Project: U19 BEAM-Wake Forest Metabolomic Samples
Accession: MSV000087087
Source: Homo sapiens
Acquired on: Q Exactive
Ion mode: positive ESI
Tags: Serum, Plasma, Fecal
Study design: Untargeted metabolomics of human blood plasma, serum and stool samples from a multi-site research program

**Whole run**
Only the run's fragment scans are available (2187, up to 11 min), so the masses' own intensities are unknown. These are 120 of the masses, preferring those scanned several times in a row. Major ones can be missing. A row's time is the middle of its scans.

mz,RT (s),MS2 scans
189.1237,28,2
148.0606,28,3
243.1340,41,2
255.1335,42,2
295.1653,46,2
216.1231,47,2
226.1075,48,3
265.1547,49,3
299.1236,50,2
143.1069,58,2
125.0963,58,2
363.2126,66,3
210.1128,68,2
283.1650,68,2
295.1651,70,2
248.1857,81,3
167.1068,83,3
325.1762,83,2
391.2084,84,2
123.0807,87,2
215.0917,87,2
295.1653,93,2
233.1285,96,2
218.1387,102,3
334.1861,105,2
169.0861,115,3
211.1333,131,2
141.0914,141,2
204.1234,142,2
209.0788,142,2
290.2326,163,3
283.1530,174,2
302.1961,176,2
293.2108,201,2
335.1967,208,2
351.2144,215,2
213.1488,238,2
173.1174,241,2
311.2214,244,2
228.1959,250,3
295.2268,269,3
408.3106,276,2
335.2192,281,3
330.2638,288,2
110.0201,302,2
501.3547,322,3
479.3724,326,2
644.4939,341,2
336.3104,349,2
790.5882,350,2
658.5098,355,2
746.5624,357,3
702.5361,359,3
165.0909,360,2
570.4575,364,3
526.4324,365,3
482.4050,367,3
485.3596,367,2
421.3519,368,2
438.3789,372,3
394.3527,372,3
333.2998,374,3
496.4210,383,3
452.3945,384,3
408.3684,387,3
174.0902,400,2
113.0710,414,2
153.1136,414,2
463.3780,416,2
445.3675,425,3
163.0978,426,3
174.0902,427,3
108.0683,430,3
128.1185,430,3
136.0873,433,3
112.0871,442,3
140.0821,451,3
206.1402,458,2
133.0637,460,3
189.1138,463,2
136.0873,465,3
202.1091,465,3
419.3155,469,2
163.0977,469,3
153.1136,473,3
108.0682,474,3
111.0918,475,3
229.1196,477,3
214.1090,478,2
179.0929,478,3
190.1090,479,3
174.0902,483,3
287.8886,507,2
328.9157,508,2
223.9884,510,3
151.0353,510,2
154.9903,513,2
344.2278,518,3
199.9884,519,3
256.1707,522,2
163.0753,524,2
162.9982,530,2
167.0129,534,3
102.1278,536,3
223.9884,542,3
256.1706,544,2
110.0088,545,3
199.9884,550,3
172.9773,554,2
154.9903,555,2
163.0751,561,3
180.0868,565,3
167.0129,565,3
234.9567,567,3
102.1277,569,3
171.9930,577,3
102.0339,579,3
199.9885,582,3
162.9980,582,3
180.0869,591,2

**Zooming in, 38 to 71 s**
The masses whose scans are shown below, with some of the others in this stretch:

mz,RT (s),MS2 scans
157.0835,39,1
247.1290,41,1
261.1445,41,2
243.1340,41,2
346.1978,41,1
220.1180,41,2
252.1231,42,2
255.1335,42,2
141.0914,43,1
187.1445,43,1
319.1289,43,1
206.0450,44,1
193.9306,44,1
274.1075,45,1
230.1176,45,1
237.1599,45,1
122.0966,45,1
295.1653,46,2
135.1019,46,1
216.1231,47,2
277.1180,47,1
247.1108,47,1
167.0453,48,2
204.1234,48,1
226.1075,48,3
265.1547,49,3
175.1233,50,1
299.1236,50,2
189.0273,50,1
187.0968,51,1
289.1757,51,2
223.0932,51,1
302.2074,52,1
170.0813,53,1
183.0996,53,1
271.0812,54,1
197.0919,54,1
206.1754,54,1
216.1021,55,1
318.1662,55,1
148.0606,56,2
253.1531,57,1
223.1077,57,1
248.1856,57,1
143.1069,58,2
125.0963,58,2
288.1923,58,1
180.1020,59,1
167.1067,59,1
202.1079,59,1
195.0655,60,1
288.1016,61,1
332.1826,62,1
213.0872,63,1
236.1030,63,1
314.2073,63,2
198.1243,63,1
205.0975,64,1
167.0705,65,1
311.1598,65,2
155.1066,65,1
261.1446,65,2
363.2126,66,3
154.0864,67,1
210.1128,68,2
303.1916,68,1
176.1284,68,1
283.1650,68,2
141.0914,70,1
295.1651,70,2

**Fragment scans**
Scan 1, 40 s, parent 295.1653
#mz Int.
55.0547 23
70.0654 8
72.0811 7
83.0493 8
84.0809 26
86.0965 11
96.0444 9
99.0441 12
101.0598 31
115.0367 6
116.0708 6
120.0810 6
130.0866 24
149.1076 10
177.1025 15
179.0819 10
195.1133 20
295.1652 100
Tentative composition C15H23N2O4+.
Peaks:
  295.1652: precursor
  195.1133: C10H15N2O2+ (loss of C5H8O2)
  179.0819: C9H11N2O2+ (loss of C6H12O2)
  177.1025: C10H13N2O+ (loss of C5H10O3)
  149.1076: C9H13N2+ (loss of C6H10O4)
  130.0866: C6H12NO2+ (loss of C9H11NO2)
  120.0810: C8H10N+ (loss of C7H13NO4)
  116.0708: C5H10NO2+ (loss of C10H13NO2)
  101.0598: C5H9O2+ (loss of C10H14N2O2)
  99.0441: C5H7O2+ (loss of C10H16N2O2)
  96.0444: C5H6NO+ (loss of C10H17NO3)
  86.0965: C5H12N+
  84.0809: C5H10N+
  83.0493: C5H7O+
  72.0811: C4H10N+
  70.0654: C4H8N+
  55.0547: C4H7+

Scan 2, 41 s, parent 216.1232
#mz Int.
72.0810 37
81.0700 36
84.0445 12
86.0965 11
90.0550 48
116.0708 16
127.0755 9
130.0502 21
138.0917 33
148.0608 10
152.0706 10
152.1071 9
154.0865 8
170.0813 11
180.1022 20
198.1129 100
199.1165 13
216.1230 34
C10H18NO4+; most likely C10H17NO4 as [M+H]+. No structure assigned.
Peaks:
  216.1230: precursor
  198.1129: C10H16NO3+ (loss of H2O)
  180.1022: C10H14NO2+ (loss of 2 H2O)
  170.0813: C8H12NO3+ (loss of C2H6O)
  154.0865: C8H12NO2+ (loss of C2H6O2)
  152.1071: C9H14NO+ (loss of CH2O2 + H2O)
  152.0706: C8H10NO2+
  148.0608: C5H10NO4+ (loss of C5H8)
  138.0917: C8H12NO+ (loss of C2H6O3)
  130.0502: C5H8NO3+ (loss of C5H10O)
  127.0755: C7H11O2+ (loss of C3H7NO2)
  116.0708: C5H10NO2+ (loss of C5H8O2)
  90.0550: C3H8NO2+ (loss of C7H10O2)
  86.0965: C5H12N+ (loss of C5H6O4)
  84.0445: C4H6NO+ (loss of C6H12O3)
  81.0700: C6H9+ (loss of C4H9NO4)
  72.0810: C4H10N+ (loss of C6H8O4)

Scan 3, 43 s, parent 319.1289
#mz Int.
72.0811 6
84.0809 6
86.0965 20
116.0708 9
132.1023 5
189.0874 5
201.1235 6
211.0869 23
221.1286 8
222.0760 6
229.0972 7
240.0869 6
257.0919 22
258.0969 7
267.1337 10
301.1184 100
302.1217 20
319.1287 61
Tentative composition C16H19N2O5+. This spectrum alone may not be enough to confirm it.
Peaks:
  319.1287: precursor
  301.1184: C16H17N2O4+ (loss of H2O)
  257.0919: C14H13N2O3+ (loss of C2H6O2)
  240.0869: C11H14NO5+ (loss of C5H5N)
  229.0972: C13H13N2O2+ (loss of C3H6O3)
  222.0760: C11H12NO4+ (loss of C5H7NO)
  221.1286: C12H17N2O2+ (loss of C4H2O3)
  211.0869: C13H11N2O+ (loss of C3H8O4)
  189.0874: C7H13N2O4+ (loss of C9H6O)
  132.1023: C6H14NO2+ (loss of C10H5NO3)
  116.0708: C5H10NO2+
  86.0965: C5H12N+
  84.0809: C5H10N+
  72.0811: C4H10N+

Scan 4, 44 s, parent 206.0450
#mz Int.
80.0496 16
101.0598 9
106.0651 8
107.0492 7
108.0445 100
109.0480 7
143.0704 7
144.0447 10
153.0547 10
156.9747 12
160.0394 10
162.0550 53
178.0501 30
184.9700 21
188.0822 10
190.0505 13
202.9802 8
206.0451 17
C10H8NO4+; most likely C10H7NO4 as [M+H]+. No structure assigned.
Peaks:
  206.0451: precursor
  178.0501: C9H8NO3+ (loss of CO)
  162.0550: C9H8NO2+ (loss of CO2)
  160.0394: C9H6NO2+ (loss of CH2O2)
  144.0447: C9H6NO+ (loss of CH2O3)
  108.0445: C6H6NO+ (loss of C4H2O3)
  107.0492: C7H7O+ (loss of C3HNO3)
  106.0651: C7H8N+ (loss of C3O4)

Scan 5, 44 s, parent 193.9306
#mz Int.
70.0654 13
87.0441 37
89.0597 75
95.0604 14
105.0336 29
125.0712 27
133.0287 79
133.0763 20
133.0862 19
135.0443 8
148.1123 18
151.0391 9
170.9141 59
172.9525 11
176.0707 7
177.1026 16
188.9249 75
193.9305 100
Unknown.

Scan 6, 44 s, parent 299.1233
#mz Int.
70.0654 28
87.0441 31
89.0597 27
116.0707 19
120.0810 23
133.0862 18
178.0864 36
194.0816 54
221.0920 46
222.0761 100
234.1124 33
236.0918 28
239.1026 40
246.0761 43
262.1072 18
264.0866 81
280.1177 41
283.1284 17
Tentative composition C13H19N2O6+. This scan alone may not settle the call.
Peaks:
  264.0866: C13H14NO5+ (loss of H2O + NH3)
  246.0761: C13H12NO4+ (loss of 2 H2O + NH3)
  239.1026: C11H15N2O4+ (loss of C2H4O2)
  236.0918: C12H14NO4+ (loss of CH5NO2)
  222.0761: C11H12NO4+ (loss of C2H7NO2)
  221.0920: C11H13N2O3+ (loss of C2H6O3)
  194.0816: C10H12NO3+ (loss of C3H7NO3)
  178.0864: C10H12NO2+ (loss of C3H7NO4)
  133.0862: C6H13O3+ (loss of C7H6N2O3)
  120.0810: C8H10N+ (loss of C5H9NO6)
  116.0707: C5H10NO2+ (loss of C8H9NO4)
  89.0597: C4H9O2+
  87.0441: C4H7O2+
  70.0654: C4H8N+

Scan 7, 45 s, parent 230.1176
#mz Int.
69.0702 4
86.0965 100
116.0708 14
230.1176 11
C14H16NO2+; most likely C14H15NO2 as [M+H]+. No structure assigned.

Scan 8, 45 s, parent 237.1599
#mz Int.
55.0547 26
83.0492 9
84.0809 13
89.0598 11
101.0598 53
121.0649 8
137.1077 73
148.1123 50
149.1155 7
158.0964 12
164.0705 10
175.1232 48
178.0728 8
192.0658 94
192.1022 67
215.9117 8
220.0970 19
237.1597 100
Tentative composition C13H21N2O2+.
Peaks:
  237.1597: precursor
  192.1022: C11H14NO2+ (loss of C2H7N)
  175.1232: C11H15N2+ (loss of C2H6O2)
  164.0705: C9H10NO2+ (loss of C4H11N)
  158.0964: C11H12N+
  148.1123: C10H14N+ (loss of C3H7NO2)
  137.1077: C8H13N2+ (loss of C5H8O2)
  121.0649: C8H9O+ (loss of C5H12N2O)
  101.0598: C5H9O2+ (loss of C8H12N2)
  84.0809: C5H10N+ (loss of C8H11NO2)
  83.0492: C5H7O+ (loss of C8H14N2O)
  55.0547: C4H7+ (loss of C9H14N2O2)

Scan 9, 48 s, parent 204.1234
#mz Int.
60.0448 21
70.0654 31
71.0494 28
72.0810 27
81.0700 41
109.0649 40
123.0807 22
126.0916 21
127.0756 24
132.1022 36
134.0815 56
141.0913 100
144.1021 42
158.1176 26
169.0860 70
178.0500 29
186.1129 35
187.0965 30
Composition C9H18NO4+; not identified further. This scan alone may not settle the call.
Peaks:
  187.0965: C9H15O4+ (loss of NH3)
  186.1129: C9H16NO3+ (loss of H2O)
  169.0860: C9H13O3+ (loss of H2O + NH3)
  158.1176: C8H16NO2+ (loss of CH2O2)
  144.1021: C7H14NO2+ (loss of C2H4O2)
  141.0913: C8H13O2+ (loss of CH5NO2)
  134.0815: C5H12NO3+ (loss of C4H6O)
  132.1022: C6H14NO2+ (loss of C3H4O2)
  127.0756: C7H11O2+ (loss of C2H7NO2)
  126.0916: C7H12NO+ (loss of C2H6O3)
  123.0807: C8H11O+
  109.0649: C7H9O+
  81.0700: C6H9+ (loss of C3H9NO4)
  72.0810: C4H10N+ (loss of C5H8O4)
  71.0494: C4H7O+ (loss of C5H11NO3)
  70.0654: C4H8N+ (loss of C5H10O4)
  60.0448: C2H6NO+ (loss of C7H12O3)

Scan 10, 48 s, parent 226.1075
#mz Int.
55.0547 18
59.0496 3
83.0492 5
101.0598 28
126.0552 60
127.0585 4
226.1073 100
Composition C11H16NO4+; not identified further.
Peaks:
  226.1073: precursor
  126.0552: C6H8NO2+ (loss of C5H8O2)
  101.0598: C5H9O2+ (loss of C6H7NO2)
  83.0492: C5H7O+ (loss of C6H9NO3)
  59.0496: C3H7O+ (loss of C8H9NO3)
  55.0547: C4H7+ (loss of C7H9NO4)

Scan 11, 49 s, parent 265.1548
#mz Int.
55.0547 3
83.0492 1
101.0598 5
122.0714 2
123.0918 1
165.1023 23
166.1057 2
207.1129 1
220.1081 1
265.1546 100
Composition C14H21N2O3+; not identified further.
Peaks:
  265.1546: precursor
  207.1129: C11H15N2O2+ (loss of C3H6O)
  165.1023: C9H13N2O+ (loss of C5H8O2)
  123.0918: C7H11N2+ (loss of C7H10O3)
  101.0598: C5H9O2+ (loss of C9H12N2O)
  83.0492: C5H7O+ (loss of C9H14N2O2)
  55.0547: C4H7+

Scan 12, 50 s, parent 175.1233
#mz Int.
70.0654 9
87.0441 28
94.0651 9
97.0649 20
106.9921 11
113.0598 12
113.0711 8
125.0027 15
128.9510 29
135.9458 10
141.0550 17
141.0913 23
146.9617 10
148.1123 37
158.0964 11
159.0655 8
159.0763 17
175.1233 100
Composition C11H15N2+; not identified further. May be an in-source fragment.

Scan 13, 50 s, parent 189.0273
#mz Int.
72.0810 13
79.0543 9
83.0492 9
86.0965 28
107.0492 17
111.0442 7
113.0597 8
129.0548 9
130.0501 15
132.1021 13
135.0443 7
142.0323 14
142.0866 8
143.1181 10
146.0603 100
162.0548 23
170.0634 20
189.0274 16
Tentative composition C7H6N2NaO3+. This ion alone may not settle the call. Some main peaks are unassigned, so the spectrum may be mixed.

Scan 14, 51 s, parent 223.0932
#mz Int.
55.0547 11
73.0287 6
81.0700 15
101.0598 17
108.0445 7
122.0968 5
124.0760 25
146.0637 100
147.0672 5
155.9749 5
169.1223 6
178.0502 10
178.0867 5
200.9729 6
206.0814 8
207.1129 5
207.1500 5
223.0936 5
Small ions: 101.0598 C5H9O2+, 81.0700 C6H9+, 73.0287 C3H5O2+, 55.0547 C4H7+.

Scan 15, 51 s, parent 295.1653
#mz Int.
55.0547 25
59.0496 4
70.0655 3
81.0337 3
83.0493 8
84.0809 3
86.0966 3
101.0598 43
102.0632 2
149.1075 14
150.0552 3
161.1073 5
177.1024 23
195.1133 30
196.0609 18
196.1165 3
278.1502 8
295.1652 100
Composition C15H23N2O4+; not identified further.
Peaks:
  295.1652: precursor
  196.0609: C9H10NO4+ (loss of C6H13N)
  195.1133: C10H15N2O2+ (loss of C5H8O2)
  177.1024: C10H13N2O+ (loss of C5H10O3)
  161.1073: C10H13N2+ (loss of C5H10O4)
  150.0552: C8H8NO2+ (loss of C7H15NO2)
  149.1075: C9H13N2+ (loss of C6H10O4)
  101.0598: C5H9O2+ (loss of C10H14N2O2)
  86.0966: C5H12N+
  84.0809: C5H10N+
  83.0493: C5H7O+
  81.0337: C5H5O+
  70.0655: C4H8N+
  59.0496: C3H7O+
  55.0547: C4H7+

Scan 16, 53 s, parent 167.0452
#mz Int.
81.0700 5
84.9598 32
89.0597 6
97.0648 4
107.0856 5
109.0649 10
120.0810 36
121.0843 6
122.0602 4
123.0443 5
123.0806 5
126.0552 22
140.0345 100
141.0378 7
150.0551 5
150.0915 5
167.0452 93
C7H7N2O3+; most likely C7H6N2O3 as [M+H]+. No structure assigned.

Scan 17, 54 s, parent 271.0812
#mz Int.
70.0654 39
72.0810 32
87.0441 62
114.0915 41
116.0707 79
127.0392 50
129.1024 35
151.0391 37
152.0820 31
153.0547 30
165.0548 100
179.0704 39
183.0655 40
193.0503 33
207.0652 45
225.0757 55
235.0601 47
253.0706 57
Mass differences fit H2O to 253.0706, 2 H2O to 235.0601, CH2O2 to 225.0757, CH2O2 + H2O to 207.0652. Small ions: 153.0547 C8H9O3+, 152.0820 C7H10N3O+, 127.0392 C6H7O3+, 116.0707 C5H10NO2+, 87.0441 C4H7O2+, 70.0654 C4H8N+.

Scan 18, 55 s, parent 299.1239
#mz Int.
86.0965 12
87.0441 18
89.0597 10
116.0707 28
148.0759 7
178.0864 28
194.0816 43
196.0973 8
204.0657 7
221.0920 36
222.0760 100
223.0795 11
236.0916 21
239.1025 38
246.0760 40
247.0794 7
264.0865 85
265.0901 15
Tentative composition C13H19N2O6+.
Peaks:
  264.0865: C13H14NO5+ (loss of H2O + NH3)
  246.0760: C13H12NO4+ (loss of 2 H2O + NH3)
  239.1025: C11H15N2O4+ (loss of C2H4O2)
  236.0916: C12H14NO4+ (loss of CH5NO2)
  222.0760: C11H12NO4+ (loss of C2H7NO2)
  221.0920: C11H13N2O3+ (loss of C2H6O3)
  204.0657: C11H10NO3+
  196.0973: C10H14NO3+ (loss of C3H5NO3)
  194.0816: C10H12NO3+ (loss of C3H7NO3)
  178.0864: C10H12NO2+ (loss of C3H7NO4)
  148.0759: C9H10NO+ (loss of C4H9NO5)
  116.0707: C5H10NO2+ (loss of C8H9NO4)
  89.0597: C4H9O2+
  87.0441: C4H7O2+
  86.0965: C5H12N+
Ranked candidates for C13H15NO6 [M+NH4]+:
  O=C(O)CCc1cc(O)c2n(c1=O)C(C(=O)O)CCC2 0.16
  none of these 0.84

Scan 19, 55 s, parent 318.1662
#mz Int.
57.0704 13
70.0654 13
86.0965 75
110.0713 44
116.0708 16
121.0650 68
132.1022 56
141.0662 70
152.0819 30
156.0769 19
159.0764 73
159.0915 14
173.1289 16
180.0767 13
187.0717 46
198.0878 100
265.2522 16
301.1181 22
Tentative composition C13H24N3O6+.
Peaks:
  198.0878: C8H12N3O3+ (loss of C5H12O3)
  187.0717: C7H11N2O4+ (loss of C6H13NO2)
  173.1289: C8H17N2O2+ (loss of C5H7NO4)
  159.0915: C10H11N2+
  159.0764: C6H11N2O3+ (loss of C7H13NO3)
  156.0769: C6H10N3O2+ (loss of C7H14O4)
  152.0819: C7H10N3O+ (loss of C6H14O5)
  141.0662: C6H9N2O2+ (loss of C7H15NO4)
  132.1022: C6H14NO2+ (loss of C7H10N2O4)
  121.0650: C8H9O+ (loss of C5H15N3O5)
  116.0708: C5H10NO2+
  110.0713: C5H8N3+
  86.0965: C5H12N+
  70.0654: C4H8N+
  57.0704: C4H9+
Ranked candidates for C13H23N3O6 [M+H]+:
  Gly-Glu-Leu, CC(C)CC(NC(=O)C(CCC(=O)O)NC(=O)CN)C(=O)O 0.14
  Asp-Ala-Ile, CCC(C)C(NC(=O)C(C)NC(=O)C(N)CC(=O)O)C(=O)O 0.12
  Gly-Glu-Ile, CCC(C)C(NC(=O)C(CCC(=O)O)NC(=O)CN)C(=O)O 0.07
  Ala-Asp-Leu, CC(C)CC(NC(=O)C(CC(=O)O)NC(=O)C(C)N)C(=O)O 0.06
  Ala-Asp-Ile, CCC(C)C(NC(=O)C(CC(=O)O)NC(=O)C(C)N)C(=O)O 0.05
  none of these 0.56

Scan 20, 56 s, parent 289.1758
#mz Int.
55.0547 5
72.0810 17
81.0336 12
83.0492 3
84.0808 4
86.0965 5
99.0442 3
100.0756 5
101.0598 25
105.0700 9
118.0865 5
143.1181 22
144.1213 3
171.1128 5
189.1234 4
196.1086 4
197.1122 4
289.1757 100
C13H25N2O5+; most likely C13H24N2O5 as [M+H]+. No structure assigned.
Peaks:
  289.1757: precursor
  189.1234: C8H17N2O3+ (loss of C5H8O2)
  171.1128: C8H15N2O2+ (loss of C5H10O3)
  143.1181: C7H15N2O+ (loss of C6H10O4)
  118.0865: C5H12NO2+ (loss of C8H13NO3)
  105.0700: C8H9+
  101.0598: C5H9O2+ (loss of C8H16N2O3)
  100.0756: C5H10NO+ (loss of C8H15NO4)
  99.0442: C5H7O2+ (loss of C8H18N2O3)
  86.0965: C5H12N+
  84.0808: C5H10N+
  83.0492: C5H7O+
  81.0336: C5H5O+
  72.0810: C4H10N+
  55.0547: C4H7+

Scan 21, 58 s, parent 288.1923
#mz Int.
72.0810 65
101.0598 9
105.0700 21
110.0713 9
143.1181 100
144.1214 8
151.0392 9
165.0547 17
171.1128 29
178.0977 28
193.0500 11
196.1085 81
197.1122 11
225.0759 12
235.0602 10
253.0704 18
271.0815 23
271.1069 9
C13H26N3O4+; most likely C13H25N3O4 as [M+H]+. No structure assigned. This scan alone may not settle the call.
Peaks:
  171.1128: C8H15N2O2+ (loss of C5H11NO2)
  151.0392: C8H7O3+
  143.1181: C7H15N2O+ (loss of C6H11NO3)
  110.0713: C5H8N3+ (loss of C8H18O4)
  105.0700: C8H9+
  101.0598: C5H9O2+ (loss of C8H17N3O2)
  72.0810: C4H10N+
Ranked candidates for C13H25N3O4 [M+H]+:
  Ala-Val-Val, CC(N)C(=O)NC(C(=O)NC(C(=O)O)C(C)C)C(C)C 0.41
  none of these 0.59

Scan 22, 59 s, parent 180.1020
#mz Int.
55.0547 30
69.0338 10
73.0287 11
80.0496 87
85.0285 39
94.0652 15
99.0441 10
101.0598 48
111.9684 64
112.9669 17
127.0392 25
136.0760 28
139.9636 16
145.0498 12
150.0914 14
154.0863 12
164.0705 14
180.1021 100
Mass differences fit CH2O to 150.0914. Small ions: 154.0863 C8H12NO2+, 150.0914 C9H12NO+, 136.0760 C8H10NO+, 101.0598 C5H9O2+, 99.0441 C5H7O2+, 94.0652 C6H8N+, 85.0285 C4H5O2+, 80.0496 C5H6N+, 73.0287 C3H5O2+, 69.0338 C4H5O+, 55.0547 C4H7+.

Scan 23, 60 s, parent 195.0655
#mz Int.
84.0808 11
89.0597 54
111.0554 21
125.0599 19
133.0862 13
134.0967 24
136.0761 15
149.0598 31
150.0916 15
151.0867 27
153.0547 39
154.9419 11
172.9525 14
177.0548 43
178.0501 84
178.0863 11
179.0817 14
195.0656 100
Mass differences fit H2O to 177.0548, C2H2O to 153.0547, CH2O2 to 149.0598. Small ions: 153.0547 C8H9O3+, 133.0862 C6H13O3+, 125.0599 C7H9O2+, 89.0597 C4H9O2+.

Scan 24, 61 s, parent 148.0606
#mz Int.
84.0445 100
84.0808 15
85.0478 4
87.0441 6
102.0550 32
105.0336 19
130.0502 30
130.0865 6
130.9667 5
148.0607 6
glutamic acid, NC(CCC(=O)O)C(=O)O; C5H9NO4, [M+H]+. No standard was run. Likely class: Carboxylic acids and derivatives.
Peaks:
  148.0607: precursor
  130.0502: C5H8NO3+ (loss of H2O)
  102.0550: C4H8NO2+ (loss of CH2O2)
  87.0441: C4H7O2+ (loss of CH3NO2)
  84.0445: C4H6NO+ (loss of CH2O2 + H2O)
Ranked candidates for C5H9NO4 [M+H]+:
  glutamic acid, NC(CCC(=O)O)C(=O)O 0.91
  none of these 0.09

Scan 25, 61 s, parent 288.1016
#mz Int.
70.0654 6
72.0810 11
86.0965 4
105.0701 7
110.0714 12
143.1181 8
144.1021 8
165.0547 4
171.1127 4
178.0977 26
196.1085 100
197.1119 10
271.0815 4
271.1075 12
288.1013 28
Small ions: 144.1021 C7H14NO2+, 143.1181 C7H15N2O+, 110.0714 C5H8N3+, 105.0701 C8H9+, 72.0810 C4H10N+, 70.0654 C4H8N+. Tentative formulas, best first: C11H18N3O4S+ 0.28.

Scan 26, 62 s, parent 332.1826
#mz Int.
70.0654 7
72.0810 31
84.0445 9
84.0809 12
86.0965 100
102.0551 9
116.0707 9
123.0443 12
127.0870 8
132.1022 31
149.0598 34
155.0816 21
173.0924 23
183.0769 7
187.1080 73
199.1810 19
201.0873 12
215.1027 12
[M+H]+ of C14H25N3O6; a weak lead is Asp-Val-Val, CC(C)C(NC(=O)C(NC(=O)C(N)CC(=O)O)C(C)C)C(=O)O or something close to it. Likely class: Polypeptides.
Peaks:
  215.1027: C9H15N2O4+ (loss of C5H11NO2)
  201.0873: C8H13N2O4+ (loss of C6H13NO2)
  199.1810: C11H23N2O+ (loss of C3H3NO5)
  187.1080: C8H15N2O3+ (loss of C6H11NO3)
  183.0769: C8H11N2O3+ (loss of C6H15NO3)
  173.0924: C7H13N2O3+ (loss of C7H13NO3)
  155.0816: C7H11N2O2+ (loss of C7H15NO4)
  149.0598: C9H9O2+
  132.1022: C6H14NO2+
  127.0870: C6H11N2O+
  123.0443: C7H7O2+
  116.0707: C5H10NO2+
  102.0551: C4H8NO2+
  86.0965: C5H12N+
  84.0809: C5H10N+
  84.0445: C4H6NO+
  72.0810: C4H10N+
  70.0654: C4H8N+

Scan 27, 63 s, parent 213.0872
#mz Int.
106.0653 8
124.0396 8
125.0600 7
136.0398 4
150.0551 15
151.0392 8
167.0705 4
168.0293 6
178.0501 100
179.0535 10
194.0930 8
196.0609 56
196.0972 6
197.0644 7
C9H13N2O4+; most likely C9H9NO4 as [M+NH4]+. No structure assigned.
Peaks:
  196.0609: C9H10NO4+ (loss of NH3)
  178.0501: C9H8NO3+ (loss of H2O + NH3)
  168.0293: C7H6NO4+ (loss of C2H7N)
  151.0392: C8H7O3+ (loss of CH6N2O)
  150.0551: C8H8NO2+ (loss of CH5NO2)
  136.0398: C7H6NO2+ (loss of C2H7NO2)
  125.0600: C7H9O2+ (loss of C2H4N2O2)
  124.0396: C6H6NO2+ (loss of C3H7NO2)
  106.0653: C7H8N+ (loss of C2H5NO4)
Ranked candidates for C9H9NO4 [M+NH4]+:
  N-Acetyl Mesalazine, CC(=O)Nc1ccc(O)c(C(=O)O)c1 0.06
  2-Hydroxy-7-methoxy-2H-1,4-benzoxazin-3(4H)-one, COc1ccc2c(c1)OC(O)C(=O)N2 0.04
  none of these 0.90

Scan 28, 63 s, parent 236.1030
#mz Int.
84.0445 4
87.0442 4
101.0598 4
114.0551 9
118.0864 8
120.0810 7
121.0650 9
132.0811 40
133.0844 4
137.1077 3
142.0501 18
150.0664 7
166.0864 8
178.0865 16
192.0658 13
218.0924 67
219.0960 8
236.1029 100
Composition C11H14N3O3+; not identified further.
Peaks:
  236.1029: precursor
  218.0924: C11H12N3O2+ (loss of H2O)
  192.0658: C10H10NO3+ (loss of CH4N2)
  178.0865: C10H12NO2+ (loss of CH2N2O)
  166.0864: C9H12NO2+ (loss of C2H2N2O)
  150.0664: C7H8N3O+ (loss of C4H6O2)
  142.0501: C6H8NO3+ (loss of C5H6N2)
  137.1077: C8H13N2+ (loss of C3HNO3)
  132.0811: C9H10N+ (loss of C2H4N2O3)
  121.0650: C8H9O+ (loss of C3H5N3O2)
  120.0810: C8H10N+ (loss of C3H4N2O3)
  114.0551: C5H8NO2+ (loss of C6H6N2O)
  101.0598: C5H9O2+ (loss of C6H5N3O)
  87.0442: C4H7O2+ (loss of C7H7N3O)
  84.0445: C4H6NO+ (loss of C7H8N2O2)

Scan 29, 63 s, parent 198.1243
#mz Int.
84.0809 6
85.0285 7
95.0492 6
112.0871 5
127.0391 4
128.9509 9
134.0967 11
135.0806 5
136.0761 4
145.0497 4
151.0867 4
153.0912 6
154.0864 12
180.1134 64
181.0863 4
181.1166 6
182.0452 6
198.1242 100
Tentative composition C9H16N3O2+. This spectrum alone may not be enough to confirm it.
Peaks:
  198.1242: precursor
  180.1134: C9H14N3O+ (loss of H2O)
  154.0864: C8H12NO2+ (loss of CH4N2)
  151.0867: C8H11N2O+ (loss of CH5NO)
  136.0761: C8H10NO+ (loss of CH6N2O)
  112.0871: C5H10N3+ (loss of C4H6O2)
  95.0492: C6H7O+ (loss of C3H9N3O)
  85.0285: C4H5O2+ (loss of C5H11N3)
  84.0809: C5H10N+ (loss of C4H6N2O2)
Ranked candidates for C9H15N3O2 [M+H]+:
  O=C(O)CCCNCCc1cnc[nH]1 (in silico) 0.10
  none of these 0.90

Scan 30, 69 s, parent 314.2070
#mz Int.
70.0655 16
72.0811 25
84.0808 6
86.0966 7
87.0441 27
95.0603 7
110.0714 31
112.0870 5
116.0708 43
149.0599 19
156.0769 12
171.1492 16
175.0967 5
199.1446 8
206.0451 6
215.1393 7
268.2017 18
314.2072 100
C15H28N3O4+; most likely C15H27N3O4 as [M+H]+. No structure assigned.
Peaks:
  314.2072: precursor
  268.2017: C14H26N3O2+ (loss of CH2O2)
  215.1393: C10H19N2O3+ (loss of C5H9NO)
  199.1446: C10H19N2O2+ (loss of C5H9NO2)
  175.0967: C8H15O4+ (loss of C7H13N3)
  171.1492: C9H19N2O+ (loss of C6H9NO3)
  156.0769: C6H10N3O2+ (loss of C9H18O2)
  149.0599: C9H9O2+
  116.0708: C5H10NO2+ (loss of C10H18N2O2)
  112.0870: C5H10N3+
  110.0714: C5H8N3+
  95.0603: C5H7N2+
  87.0441: C4H7O2+
  86.0966: C5H12N+
  84.0808: C5H10N+
  72.0811: C4H10N+
  70.0655: C4H8N+
Ranked candidates for C15H27N3O4 [M+H]+:
  Val-Val-Pro, CC(C)C(N)C(=O)NC(C(=O)N1CCCC1C(=O)O)C(C)C 0.16
  none of these 0.84

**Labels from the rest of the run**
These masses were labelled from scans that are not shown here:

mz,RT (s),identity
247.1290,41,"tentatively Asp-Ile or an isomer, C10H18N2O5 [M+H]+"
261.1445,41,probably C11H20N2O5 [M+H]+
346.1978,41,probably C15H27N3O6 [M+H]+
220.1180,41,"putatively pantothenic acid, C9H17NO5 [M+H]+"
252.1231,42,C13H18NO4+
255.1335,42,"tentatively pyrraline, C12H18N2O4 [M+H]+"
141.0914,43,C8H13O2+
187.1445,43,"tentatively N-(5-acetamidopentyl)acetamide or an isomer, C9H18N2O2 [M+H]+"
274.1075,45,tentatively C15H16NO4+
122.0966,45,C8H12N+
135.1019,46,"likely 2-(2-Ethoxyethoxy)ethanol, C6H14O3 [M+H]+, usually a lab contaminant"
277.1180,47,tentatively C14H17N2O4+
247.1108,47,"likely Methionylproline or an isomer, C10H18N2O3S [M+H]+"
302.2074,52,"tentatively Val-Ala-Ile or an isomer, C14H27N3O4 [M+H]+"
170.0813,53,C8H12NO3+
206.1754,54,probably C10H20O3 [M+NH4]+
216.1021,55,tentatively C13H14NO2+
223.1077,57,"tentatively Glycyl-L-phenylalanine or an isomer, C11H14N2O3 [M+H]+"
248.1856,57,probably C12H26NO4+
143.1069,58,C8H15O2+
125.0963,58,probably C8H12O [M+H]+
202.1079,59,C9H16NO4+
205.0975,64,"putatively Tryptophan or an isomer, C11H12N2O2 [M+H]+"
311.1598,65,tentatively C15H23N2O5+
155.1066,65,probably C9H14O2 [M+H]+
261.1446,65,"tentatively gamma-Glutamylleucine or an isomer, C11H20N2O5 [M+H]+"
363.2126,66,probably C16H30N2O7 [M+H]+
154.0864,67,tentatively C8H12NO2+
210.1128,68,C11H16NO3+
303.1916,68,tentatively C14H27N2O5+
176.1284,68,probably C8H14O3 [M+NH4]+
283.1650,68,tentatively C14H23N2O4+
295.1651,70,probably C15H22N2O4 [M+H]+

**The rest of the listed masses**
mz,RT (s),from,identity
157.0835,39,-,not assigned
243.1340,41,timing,probably [M+H-H2O]+ of the molecule that gives 261.1445 (C11H20N2O5)
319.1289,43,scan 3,tentatively C16H19N2O5+
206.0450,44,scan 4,probably C10H7NO4 [M+H]+
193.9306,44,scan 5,not assigned
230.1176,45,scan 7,probably C14H15NO2 [M+H]+
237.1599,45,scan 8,tentatively C13H21N2O2+
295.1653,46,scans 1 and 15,tentatively C15H23N2O4+
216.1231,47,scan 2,probably C10H17NO4 [M+H]+
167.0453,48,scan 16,probably C7H6N2O3 [M+H]+
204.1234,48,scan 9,probably C9H18NO4+
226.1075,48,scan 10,C11H16NO4+
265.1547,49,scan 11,C14H21N2O3+
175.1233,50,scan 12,probably C11H15N2+
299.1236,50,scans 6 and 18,tentatively C13H19N2O6+
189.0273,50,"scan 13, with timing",probably [M+Na]+ of the molecule that gives 167.0453 (C7H6N2O3)
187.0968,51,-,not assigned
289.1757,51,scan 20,probably C13H24N2O5 [M+H]+
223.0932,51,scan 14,not assigned
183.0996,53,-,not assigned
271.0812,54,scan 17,not assigned
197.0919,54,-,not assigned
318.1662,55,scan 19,tentatively C13H24N3O6+
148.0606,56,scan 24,"glutamic acid, C5H9NO4 [M+H]+"
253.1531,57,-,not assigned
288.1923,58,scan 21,probably C13H25N3O4 [M+H]+
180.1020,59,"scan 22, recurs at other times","not assigned (perhaps background, or a peak's tail)"
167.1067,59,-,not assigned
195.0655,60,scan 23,not assigned
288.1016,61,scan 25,not assigned
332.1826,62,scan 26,"tentatively Asp-Val-Val or an isomer, C14H25N3O6 [M+H]+"
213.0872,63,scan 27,probably C9H9NO4 [M+NH4]+
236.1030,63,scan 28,C11H14N3O3+
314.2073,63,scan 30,probably C15H27N3O4 [M+H]+
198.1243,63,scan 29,tentatively C9H16N3O2+
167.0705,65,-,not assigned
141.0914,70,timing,probably [M+H-H2O]+ of the molecule that gives 176.1284 (C8H14O3)

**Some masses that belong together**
- At 41 s, 2 masses probably come from one molecule, C11H20N2O5: 261.1445 [M+H]+ and 243.1340 [M+H-H2O]+.
- At 48 s, 2 masses probably come from one molecule, C7H6N2O3: 167.0453 [M+H]+ and 189.0273 [M+Na]+.
- At 68 s, 2 masses probably come from one molecule, C8H14O3: 176.1284 [M+NH4]+ and 141.0914 [M+H-H2O]+.